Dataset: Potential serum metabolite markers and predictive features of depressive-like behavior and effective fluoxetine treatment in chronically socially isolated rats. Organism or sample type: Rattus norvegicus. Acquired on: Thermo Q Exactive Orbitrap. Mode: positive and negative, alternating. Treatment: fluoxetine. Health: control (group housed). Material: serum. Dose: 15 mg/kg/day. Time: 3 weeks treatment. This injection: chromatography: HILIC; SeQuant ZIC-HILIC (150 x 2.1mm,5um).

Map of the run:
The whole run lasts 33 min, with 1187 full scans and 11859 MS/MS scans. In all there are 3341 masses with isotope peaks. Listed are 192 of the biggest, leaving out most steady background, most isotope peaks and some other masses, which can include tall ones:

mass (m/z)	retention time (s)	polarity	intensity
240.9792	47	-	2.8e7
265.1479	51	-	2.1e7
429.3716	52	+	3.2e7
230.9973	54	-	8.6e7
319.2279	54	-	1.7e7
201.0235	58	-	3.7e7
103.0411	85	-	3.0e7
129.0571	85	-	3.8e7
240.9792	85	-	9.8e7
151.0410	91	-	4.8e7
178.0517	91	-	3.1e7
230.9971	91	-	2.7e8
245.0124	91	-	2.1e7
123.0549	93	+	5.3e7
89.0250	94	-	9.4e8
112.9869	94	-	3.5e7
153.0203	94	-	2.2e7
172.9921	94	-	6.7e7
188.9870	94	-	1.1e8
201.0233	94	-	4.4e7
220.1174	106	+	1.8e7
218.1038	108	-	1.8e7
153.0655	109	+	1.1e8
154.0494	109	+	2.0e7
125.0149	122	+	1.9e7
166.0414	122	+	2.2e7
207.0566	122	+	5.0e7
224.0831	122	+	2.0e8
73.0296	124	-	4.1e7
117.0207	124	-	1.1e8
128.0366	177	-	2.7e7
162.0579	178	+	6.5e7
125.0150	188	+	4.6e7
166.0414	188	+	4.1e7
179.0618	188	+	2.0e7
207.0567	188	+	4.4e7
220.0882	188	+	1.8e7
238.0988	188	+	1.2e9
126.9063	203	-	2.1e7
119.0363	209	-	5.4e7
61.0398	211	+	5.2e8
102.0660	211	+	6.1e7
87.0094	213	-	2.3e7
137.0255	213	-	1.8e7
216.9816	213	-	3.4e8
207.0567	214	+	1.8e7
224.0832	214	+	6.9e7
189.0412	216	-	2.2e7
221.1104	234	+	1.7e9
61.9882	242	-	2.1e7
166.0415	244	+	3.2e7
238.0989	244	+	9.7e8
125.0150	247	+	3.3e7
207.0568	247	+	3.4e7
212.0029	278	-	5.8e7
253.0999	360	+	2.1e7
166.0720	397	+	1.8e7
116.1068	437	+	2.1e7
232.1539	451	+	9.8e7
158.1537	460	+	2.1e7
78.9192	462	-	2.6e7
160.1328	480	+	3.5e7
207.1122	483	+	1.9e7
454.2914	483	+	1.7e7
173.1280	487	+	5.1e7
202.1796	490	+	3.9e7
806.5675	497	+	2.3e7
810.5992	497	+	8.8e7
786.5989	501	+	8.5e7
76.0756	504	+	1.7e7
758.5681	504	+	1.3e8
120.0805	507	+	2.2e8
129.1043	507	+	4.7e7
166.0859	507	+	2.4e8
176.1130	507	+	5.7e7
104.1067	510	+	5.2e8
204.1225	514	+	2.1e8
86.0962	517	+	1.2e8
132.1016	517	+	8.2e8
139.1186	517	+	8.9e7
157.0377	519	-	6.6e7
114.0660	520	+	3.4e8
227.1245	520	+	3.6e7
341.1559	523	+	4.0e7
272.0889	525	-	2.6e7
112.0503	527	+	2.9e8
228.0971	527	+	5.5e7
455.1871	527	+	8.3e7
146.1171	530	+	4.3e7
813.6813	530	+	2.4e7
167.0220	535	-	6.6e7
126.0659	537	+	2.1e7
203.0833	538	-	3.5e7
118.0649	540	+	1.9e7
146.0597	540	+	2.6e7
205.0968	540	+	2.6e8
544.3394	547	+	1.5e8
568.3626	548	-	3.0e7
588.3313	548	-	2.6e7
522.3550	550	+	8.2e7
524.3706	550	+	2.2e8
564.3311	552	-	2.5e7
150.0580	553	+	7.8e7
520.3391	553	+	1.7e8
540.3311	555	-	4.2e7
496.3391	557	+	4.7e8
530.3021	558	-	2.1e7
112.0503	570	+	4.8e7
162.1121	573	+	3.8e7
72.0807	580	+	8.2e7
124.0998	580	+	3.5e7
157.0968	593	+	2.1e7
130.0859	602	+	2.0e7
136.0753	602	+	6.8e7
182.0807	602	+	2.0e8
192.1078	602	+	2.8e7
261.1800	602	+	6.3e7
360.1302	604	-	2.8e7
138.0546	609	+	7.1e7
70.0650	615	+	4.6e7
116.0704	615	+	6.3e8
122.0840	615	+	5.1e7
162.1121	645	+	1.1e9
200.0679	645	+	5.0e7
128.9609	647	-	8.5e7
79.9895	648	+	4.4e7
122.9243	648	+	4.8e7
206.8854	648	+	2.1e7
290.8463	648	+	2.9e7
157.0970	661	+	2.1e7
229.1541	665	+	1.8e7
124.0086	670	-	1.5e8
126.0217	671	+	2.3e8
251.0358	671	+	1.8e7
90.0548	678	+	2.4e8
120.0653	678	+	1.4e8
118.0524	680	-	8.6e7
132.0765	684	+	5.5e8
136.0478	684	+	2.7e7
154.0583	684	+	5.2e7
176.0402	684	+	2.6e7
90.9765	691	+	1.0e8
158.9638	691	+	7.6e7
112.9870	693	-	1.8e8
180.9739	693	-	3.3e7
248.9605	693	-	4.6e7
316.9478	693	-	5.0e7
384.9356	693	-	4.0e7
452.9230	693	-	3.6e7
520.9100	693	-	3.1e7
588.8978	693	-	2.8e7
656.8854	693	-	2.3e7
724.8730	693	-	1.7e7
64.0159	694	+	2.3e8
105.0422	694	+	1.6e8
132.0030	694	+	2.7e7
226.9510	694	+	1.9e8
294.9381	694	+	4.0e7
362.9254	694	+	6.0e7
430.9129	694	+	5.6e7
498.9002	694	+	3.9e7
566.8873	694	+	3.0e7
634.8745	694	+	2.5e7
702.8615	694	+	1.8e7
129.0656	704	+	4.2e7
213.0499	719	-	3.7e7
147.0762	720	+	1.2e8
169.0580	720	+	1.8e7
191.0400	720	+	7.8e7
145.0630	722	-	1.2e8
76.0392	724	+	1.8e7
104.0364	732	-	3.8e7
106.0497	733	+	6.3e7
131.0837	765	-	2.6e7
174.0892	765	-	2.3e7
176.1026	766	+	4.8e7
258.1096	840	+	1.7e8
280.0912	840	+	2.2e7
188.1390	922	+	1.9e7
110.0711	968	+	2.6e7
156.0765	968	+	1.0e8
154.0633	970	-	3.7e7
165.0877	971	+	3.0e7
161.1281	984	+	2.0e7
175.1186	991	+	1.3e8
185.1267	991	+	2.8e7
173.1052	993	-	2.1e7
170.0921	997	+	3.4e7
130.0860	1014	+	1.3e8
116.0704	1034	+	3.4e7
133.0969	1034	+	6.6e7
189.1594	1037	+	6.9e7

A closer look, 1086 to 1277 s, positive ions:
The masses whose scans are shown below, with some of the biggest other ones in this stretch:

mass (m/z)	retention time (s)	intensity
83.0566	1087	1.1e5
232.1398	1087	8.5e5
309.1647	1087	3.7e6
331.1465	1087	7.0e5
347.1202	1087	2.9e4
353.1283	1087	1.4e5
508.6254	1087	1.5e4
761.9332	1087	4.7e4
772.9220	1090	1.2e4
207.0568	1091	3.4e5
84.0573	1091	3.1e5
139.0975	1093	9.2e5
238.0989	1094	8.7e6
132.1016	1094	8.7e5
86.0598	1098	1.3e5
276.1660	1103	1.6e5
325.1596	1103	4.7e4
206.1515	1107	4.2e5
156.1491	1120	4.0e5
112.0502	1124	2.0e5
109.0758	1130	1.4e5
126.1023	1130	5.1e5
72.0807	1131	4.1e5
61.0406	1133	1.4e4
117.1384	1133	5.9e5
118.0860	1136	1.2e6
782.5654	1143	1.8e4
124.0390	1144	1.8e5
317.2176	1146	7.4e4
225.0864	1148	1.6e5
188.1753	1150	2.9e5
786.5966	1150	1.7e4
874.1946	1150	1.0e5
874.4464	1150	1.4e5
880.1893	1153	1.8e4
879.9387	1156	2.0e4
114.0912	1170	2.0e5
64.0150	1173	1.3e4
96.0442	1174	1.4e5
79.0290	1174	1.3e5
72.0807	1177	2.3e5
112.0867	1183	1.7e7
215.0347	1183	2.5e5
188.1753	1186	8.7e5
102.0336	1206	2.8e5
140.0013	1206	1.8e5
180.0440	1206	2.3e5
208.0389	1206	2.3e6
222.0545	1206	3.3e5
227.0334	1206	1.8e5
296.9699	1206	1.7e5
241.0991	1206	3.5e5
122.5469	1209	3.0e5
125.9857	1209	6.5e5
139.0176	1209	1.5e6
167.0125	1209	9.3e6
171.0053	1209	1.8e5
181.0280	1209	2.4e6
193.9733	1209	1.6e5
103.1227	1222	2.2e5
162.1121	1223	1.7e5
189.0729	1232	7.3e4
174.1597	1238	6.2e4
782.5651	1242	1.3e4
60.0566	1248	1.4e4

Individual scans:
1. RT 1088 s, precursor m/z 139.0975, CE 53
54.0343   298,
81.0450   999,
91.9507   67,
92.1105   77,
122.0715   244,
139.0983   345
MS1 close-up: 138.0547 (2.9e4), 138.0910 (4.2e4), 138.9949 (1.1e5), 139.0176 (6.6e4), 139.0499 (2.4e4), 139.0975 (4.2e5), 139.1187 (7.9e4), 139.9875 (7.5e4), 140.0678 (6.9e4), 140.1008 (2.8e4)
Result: The ion is C6H11N4+. Estimated probability 1.00. Class: Diazines.
Annotated peaks:
  139.0983 precursor
  122.0715 C6H8N3+ (loss of NH3)
  81.0450 C4H5N2+ (loss of C2H6N2)
  54.0343 C3H4N+ (loss of C3H7N3)

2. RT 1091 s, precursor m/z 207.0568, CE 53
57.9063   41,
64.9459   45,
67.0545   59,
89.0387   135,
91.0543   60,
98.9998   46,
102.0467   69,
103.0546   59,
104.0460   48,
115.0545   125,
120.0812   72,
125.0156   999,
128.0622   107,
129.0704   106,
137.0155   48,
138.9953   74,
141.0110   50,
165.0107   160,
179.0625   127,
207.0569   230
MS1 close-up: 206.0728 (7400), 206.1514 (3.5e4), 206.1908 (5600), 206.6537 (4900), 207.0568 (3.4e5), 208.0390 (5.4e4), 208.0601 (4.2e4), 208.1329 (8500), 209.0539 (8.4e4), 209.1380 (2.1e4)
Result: The ion is C12H12ClO+. Estimated probability 0.99.
Possible structures for C12H13ClO2 [M+H-H2O]+ (probability):
  2-(2-chlorophenyl)-2-hydroxycyclohexan-1-one, O=C1CCCCC1(O)c1ccccc1Cl (15%)
  not listed (85%)
Annotated peaks:
  207.0569 precursor
  179.0625 C11H12Cl+ (loss of CO)
  165.0107 C9H6ClO+ (loss of C3H6)
  141.0110 C7H6ClO+ (loss of C5H6)
  138.9953 C7H4ClO+ (loss of C5H8)
  137.0155 C8H6Cl+ (loss of C4H6O)
  129.0704 C10H9+ (loss of C2H3ClO)
  128.0622 C10H8+•
  125.0156 C7H6Cl+ (loss of C5H6O)
  115.0545 C9H7+ (loss of C3H5ClO)
  103.0546 C8H7+ (loss of C4H5ClO)
  98.9998 C5H4Cl+ (loss of C7H8O)
  91.0543 C7H7+ (loss of C5H5ClO)
  89.0387 C7H5+ (loss of C5H7ClO)
  67.0545 C5H7+ (loss of C7H5ClO)

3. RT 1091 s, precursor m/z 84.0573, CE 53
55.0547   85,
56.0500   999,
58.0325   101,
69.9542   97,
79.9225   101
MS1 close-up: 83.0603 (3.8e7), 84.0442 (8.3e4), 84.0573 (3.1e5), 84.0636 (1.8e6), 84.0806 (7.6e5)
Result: No formula scored well. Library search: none. The spectrum may be mixed.

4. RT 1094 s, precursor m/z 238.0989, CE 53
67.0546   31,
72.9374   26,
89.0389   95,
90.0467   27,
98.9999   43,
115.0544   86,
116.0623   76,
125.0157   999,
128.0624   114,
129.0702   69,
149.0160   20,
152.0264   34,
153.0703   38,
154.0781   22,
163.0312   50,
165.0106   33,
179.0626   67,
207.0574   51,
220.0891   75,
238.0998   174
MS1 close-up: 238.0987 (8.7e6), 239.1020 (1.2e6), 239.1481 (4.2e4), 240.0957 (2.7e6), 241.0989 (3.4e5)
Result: Level 2: Ketamine | C13H16ClNO | [M+H]+ | CNC1(c2ccccc2Cl)CCCCC1=O Stereochemistry is not determined. Class: Benzene and substituted derivatives.
Annotated peaks:
  238.0998 precursor
  165.0106 C9H6ClO+ (loss of C4H11N)
  163.0312 C10H8Cl+ (loss of C3H9NO)
  152.0264 C8H7ClN+ (loss of C5H10O)
  149.0160 C9H6Cl+ (loss of C4H11NO)
  129.0702 C10H9+ (loss of C3H8ClNO)
  128.0624 C10H8+•
  125.0157 C7H6Cl+ chlorobenzyl
  115.0544 C9H7+ (loss of C4H10ClNO)
  98.9999 C5H4Cl+ (loss of C8H13NO)
  89.0389 C7H5+ (loss of C6H12ClNO)
  67.0546 C5H7+ (loss of C8H10ClNO)

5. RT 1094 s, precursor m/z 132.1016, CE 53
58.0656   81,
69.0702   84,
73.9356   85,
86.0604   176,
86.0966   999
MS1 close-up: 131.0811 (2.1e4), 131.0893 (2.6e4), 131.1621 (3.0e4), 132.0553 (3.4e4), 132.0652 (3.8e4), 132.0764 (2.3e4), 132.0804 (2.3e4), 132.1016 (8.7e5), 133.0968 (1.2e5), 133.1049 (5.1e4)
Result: Likely formula C6H13NO2 ([M+H]+, ion C6H14NO2+). Estimated probability 0.77. Class: Carboxylic acids and derivatives.
Possible structures for C6H13NO2 [M+H]+ (probability):
  Isoleucine, CCC(C)C(N)C(=O)O (27%)
  Leucine, CC(C)CC(N)C(=O)O (6%)
  not listed (67%)
Annotated peaks:
  86.0966 C5H12N+ (loss of CH2O2)
  86.0604 C4H8NO+ (loss of C2H6O)
  69.0702 C5H9+ (loss of CH5NO2)
  58.0656 C3H8N+ (loss of C3H6O2)

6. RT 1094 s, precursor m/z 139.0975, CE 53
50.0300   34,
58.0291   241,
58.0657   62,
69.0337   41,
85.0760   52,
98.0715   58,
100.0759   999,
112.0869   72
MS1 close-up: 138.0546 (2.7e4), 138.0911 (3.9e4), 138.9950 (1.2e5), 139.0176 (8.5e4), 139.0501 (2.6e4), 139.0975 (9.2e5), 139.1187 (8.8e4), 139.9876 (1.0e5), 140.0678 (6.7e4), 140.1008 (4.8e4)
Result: The ion is C6H11N4+. A better scan would help confirm this. Some main peaks are unassigned, so the spectrum may be mixed.

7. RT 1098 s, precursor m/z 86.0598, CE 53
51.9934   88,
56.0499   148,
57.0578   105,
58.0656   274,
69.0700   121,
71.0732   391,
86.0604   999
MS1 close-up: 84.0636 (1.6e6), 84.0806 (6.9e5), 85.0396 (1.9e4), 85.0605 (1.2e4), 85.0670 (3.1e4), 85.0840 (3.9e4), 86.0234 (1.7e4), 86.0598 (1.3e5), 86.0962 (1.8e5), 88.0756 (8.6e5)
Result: Likely formula C4H7NO ([M+H]+, ion C4H8NO+). The spectrum may be mixed.

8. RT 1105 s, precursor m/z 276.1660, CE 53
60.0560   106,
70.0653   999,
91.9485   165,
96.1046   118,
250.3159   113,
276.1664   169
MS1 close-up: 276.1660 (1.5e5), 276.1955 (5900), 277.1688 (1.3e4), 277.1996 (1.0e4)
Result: Neutral losses: C6H12O6 to 96.1046. No formula scored well. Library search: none.

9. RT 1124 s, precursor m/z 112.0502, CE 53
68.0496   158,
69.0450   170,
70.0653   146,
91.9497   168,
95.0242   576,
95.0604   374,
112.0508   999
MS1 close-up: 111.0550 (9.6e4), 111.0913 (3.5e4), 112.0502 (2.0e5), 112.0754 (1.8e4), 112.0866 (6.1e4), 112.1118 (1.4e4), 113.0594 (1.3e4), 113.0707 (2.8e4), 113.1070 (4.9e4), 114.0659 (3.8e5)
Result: Likely formula C4H5N3O ([M+H]+, ion C4H6N3O+).

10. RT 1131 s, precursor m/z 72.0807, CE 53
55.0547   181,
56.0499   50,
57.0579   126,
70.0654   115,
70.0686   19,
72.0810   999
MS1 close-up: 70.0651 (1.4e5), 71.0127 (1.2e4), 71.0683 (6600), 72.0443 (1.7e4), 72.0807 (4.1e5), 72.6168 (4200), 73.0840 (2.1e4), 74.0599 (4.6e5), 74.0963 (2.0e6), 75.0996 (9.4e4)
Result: The ion is C4H10N+. Possibly formed in the source. Estimated probability 1.00.
Annotated peaks:
  72.0810 precursor
  56.0499 C3H6N+ (loss of CH4)
  55.0547 C4H7+ (loss of NH3)

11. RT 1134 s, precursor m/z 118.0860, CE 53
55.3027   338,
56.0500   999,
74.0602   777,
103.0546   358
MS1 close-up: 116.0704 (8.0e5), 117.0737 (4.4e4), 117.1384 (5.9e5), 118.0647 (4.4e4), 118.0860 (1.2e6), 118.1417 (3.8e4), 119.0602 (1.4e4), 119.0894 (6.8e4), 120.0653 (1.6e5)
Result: The ion is C5H12NO2+. Estimated probability 1.00.
Annotated peaks:
  74.0602 C3H8NO+ (loss of C2H4O)
  56.0500 C3H6N+ (loss of C2H6O2)

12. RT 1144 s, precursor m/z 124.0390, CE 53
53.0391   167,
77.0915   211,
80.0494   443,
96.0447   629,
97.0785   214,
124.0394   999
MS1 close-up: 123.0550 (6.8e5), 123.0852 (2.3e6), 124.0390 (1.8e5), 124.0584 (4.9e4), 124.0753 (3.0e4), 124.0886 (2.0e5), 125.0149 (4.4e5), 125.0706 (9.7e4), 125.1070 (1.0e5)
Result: [M+H]+ of C6H5NO2; a weak lead is nicotinic acid, O=C(O)c1cccnc1 or something close to it. Estimated probability 0.52. The spectrum may be mixed.
Possible structures for C6H5NO2 [M+H]+ (probability):
  nicotinic acid, O=C(O)c1cccnc1 (46%)
  Isonicotinic acid, O=C(O)c1ccncc1 (25%)
  not listed (29%)
Annotated peaks:
  124.0394 precursor
  96.0447 C5H6NO+ (loss of CO)
  80.0494 C5H6N+ (loss of CO2)
  53.0391 C4H5+ (loss of C2HNO2)

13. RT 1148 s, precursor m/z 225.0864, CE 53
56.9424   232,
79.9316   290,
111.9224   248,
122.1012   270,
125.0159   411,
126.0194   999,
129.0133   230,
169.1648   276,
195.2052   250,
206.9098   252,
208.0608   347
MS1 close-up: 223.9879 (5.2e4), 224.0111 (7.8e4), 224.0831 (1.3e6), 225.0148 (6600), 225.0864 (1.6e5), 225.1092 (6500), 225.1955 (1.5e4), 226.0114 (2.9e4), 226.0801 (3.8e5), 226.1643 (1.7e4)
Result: Tentative composition C10H13N2O4+. Some main peaks are unassigned, so the spectrum may be mixed.

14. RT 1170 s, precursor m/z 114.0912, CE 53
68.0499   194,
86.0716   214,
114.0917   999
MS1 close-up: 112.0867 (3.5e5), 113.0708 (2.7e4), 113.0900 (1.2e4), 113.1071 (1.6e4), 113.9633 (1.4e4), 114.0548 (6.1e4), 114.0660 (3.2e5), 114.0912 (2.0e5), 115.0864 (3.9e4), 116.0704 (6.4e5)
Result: Likely formula C6H11NO ([M+H]+, ion C6H12NO+). The spectrum may be mixed.

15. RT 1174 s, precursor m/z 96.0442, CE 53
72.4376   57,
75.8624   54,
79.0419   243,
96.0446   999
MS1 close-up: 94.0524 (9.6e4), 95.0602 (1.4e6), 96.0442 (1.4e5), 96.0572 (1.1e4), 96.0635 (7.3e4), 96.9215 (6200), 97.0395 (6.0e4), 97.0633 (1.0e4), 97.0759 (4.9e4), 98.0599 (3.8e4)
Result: Likely formula C5H5NO ([M+H]+, ion C5H6NO+). A better scan would help confirm this. Estimated probability 0.76.
Possible structures for C5H5NO [M+H]+ (probability):
  Pyridine-N-oxide, [O-][n+]1ccccc1 (45%)
  N-cyclopenta-2,4-dien-1-ylidenehydroxylamine, ON=C1C=CC=C1 (28%)
  not listed (27%)
Annotated peaks:
  96.0446 precursor
  79.0419 C5H5N+•

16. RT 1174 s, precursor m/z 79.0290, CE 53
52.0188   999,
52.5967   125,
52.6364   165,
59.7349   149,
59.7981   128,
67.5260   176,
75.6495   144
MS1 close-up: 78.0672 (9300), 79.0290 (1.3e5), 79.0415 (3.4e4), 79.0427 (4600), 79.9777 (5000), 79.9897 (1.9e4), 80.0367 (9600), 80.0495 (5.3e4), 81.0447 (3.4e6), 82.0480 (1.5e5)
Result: Likely formula C4H2N2 ([M+H]+, ion C4H3N2+). A better scan would help confirm this. Estimated probability 0.88.
Possible structures for C4H2N2 [M+H]+ (probability):
  fumaronitrile, N#CC=CC#N (38%)
  2-methylidenepropanedinitrile, C=C(C#N)C#N (5%)
  not listed (57%)
Annotated peaks:
  52.0188 C3H2N+ (loss of HCN)

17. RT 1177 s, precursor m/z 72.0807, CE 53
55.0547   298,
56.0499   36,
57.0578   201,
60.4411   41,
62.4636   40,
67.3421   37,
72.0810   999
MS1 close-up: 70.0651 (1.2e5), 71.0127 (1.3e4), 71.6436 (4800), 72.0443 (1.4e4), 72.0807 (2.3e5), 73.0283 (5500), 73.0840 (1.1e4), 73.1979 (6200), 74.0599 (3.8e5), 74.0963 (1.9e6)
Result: Likely formula C4H9N ([M+H]+, ion C4H10N+). Estimated probability 0.85.
Annotated peaks:
  72.0810 precursor
  56.0499 C3H6N+ (loss of CH4)
  55.0547 C4H7+ (loss of NH3)

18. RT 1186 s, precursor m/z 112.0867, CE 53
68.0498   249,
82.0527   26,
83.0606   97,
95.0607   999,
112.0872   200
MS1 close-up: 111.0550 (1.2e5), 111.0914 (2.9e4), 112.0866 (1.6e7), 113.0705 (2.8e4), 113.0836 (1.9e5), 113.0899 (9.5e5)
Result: Histamine, C5H9N3, [M+H]+, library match (level 2). SMILES NCCc1c[nH]cn1 A positional isomer or stereoisomer could give the same spectrum. (Organic nitrogen compounds > Organonitrogen compounds).
Annotated peaks:
  112.0872 precursor
  95.0607 C5H7N2+ (loss of NH3)
  83.0606 C4H7N2+ (loss of CH3N)
  68.0498 C4H6N+ (loss of CH4N2)

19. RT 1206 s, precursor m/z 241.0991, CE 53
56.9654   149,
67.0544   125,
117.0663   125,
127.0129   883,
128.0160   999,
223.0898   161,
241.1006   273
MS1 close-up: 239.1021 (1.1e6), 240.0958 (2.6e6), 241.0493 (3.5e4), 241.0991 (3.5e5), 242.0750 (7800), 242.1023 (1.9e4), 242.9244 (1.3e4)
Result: Neutral losses: H2O to 223.0898. No formula scored well. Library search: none.

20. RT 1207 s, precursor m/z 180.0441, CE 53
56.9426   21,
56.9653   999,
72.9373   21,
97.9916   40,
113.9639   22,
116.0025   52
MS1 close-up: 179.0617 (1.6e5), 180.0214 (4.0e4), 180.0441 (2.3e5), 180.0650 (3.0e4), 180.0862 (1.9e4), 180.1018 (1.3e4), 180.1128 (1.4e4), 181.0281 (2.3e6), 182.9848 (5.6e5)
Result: Likely calcium adduct ion: CaC6H10N3O+. Estimated probability 0.90.

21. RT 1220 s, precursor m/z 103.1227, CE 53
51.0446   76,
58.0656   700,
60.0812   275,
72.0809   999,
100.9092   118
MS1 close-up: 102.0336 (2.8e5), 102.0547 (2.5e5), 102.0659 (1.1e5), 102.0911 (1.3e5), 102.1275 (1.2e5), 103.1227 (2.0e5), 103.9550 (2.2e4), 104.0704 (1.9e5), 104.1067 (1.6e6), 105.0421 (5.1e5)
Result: Likely formula C5H14N2 ([M+H]+, ion C5H15N2+). Estimated probability 0.98. Class: Organonitrogen compounds.
Annotated peaks:
  72.0809 C4H10N+ (loss of CH5N)
  60.0812 C3H10N+ (loss of C2H5N)
  58.0656 C3H8N+ (loss of C2H7N)

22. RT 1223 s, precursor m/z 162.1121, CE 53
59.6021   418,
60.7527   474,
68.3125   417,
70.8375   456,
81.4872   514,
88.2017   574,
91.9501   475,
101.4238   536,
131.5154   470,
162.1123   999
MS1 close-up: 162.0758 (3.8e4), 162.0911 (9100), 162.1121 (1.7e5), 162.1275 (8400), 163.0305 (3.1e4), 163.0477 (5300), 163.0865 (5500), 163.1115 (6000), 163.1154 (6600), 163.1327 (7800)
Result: The ion is C7H16NO3+. A better scan would help confirm this. Some main peaks are unassigned, so the spectrum may be mixed.

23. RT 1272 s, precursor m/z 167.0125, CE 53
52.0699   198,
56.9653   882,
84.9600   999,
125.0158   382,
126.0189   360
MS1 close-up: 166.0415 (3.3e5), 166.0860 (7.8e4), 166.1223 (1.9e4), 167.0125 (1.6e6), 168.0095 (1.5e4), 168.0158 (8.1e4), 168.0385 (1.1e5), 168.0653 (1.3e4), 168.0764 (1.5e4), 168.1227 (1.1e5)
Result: Likely calcium adduct ion: CaC5H7N2O2+. Estimated probability 0.51.

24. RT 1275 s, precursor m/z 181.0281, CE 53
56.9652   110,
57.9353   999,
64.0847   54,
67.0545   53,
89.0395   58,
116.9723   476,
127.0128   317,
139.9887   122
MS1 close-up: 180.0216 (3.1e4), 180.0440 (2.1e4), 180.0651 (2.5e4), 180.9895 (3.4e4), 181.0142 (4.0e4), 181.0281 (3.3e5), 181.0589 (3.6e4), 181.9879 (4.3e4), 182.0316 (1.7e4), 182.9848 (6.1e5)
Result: Reads as inorganic or metal-containing ion. Estimated probability 0.80.

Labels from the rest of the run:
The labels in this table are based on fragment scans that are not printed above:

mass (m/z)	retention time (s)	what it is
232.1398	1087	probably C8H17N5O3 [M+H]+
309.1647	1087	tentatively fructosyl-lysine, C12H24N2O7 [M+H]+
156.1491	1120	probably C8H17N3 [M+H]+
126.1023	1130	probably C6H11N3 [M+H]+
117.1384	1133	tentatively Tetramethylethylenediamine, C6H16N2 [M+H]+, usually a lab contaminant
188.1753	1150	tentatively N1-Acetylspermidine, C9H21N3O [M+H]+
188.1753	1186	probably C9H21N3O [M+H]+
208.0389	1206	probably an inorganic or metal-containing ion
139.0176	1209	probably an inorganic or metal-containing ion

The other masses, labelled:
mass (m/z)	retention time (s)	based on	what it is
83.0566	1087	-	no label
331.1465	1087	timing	probably [M+Na]+ of the molecule that gives 309.1647 (tentatively fructosyl-lysine)
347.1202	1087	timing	probably [M+K]+ of the molecule that gives 309.1647 (tentatively fructosyl-lysine)
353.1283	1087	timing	probably [M+2Na-H]+ of the molecule that gives 309.1647 (tentatively fructosyl-lysine)
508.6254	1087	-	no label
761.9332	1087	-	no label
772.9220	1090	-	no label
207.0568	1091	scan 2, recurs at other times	C12H12ClO+ (perhaps background, or a peak's tail)
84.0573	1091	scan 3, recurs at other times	no label (perhaps background, or a peak's tail)
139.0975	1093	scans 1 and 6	C6H11N4+
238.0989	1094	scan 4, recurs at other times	putatively Ketamine, C13H16ClNO [M+H]+ (perhaps background, or a peak's tail)
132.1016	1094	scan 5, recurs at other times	probably C6H13NO2 [M+H]+ (perhaps background, or a peak's tail)
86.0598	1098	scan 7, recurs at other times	probably C4H7NO [M+H]+ (the spectrum may be mixed) (perhaps background, or a peak's tail)
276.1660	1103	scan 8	no label
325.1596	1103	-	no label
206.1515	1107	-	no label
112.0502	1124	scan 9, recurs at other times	probably C4H5N3O [M+H]+ (perhaps background, or a peak's tail)
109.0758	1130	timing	probably [M+H-NH3]+ of the molecule that gives 126.1023 (C6H11N3)
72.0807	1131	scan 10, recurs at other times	C4H10N+ (perhaps background, or a peak's tail)
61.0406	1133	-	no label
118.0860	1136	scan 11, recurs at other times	C5H12NO2+ (perhaps background, or a peak's tail)
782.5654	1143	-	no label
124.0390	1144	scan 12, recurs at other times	tentatively nicotinic acid or an isomer, C6H5NO2 [M+H]+ (the spectrum may be mixed) (perhaps background, or a peak's tail)
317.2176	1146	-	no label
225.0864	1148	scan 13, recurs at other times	tentatively C10H13N2O4+ (the spectrum may be mixed) (perhaps background, or a peak's tail)
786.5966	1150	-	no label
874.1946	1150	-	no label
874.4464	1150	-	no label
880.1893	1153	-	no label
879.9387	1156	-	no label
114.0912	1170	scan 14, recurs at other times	probably C6H11NO [M+H]+ (the spectrum may be mixed) (perhaps background, or a peak's tail)
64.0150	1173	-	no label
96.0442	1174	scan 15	probably C5H5NO [M+H]+
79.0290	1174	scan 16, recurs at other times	probably C4H2N2 [M+H]+ (perhaps background, or a peak's tail)
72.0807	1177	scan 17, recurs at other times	probably C4H9N [M+H]+ (perhaps background, or a peak's tail)
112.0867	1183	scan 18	putatively Histamine, C5H9N3 [M+H]+
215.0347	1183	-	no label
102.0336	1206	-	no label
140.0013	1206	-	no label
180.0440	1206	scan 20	probably a calcium adduct ion
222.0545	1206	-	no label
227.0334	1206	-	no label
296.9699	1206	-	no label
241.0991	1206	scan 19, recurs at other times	no label (perhaps background, or a peak's tail)
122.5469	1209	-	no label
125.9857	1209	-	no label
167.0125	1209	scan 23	probably a calcium adduct ion
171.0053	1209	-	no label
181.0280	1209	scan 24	probably an inorganic or metal-containing ion
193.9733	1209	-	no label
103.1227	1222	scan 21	probably C5H14N2 [M+H]+
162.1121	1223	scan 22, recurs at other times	probably C7H16NO3+ (the spectrum may be mixed) (perhaps background, or a peak's tail)
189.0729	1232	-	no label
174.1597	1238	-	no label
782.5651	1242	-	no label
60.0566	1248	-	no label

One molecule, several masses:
- At 1087 s, 4 masses probably come from one molecule, tentatively fructosyl-lysine (C12H24N2O7): 309.1647 [M+H]+, 331.1465 [M+Na]+, 347.1202 [M+K]+ and 353.1283 [M+2Na-H]+.
- At 1130 s, 2 masses probably come from one molecule, C6H11N3: 126.1023 [M+H]+ and 109.0758 [M+H-NH3]+.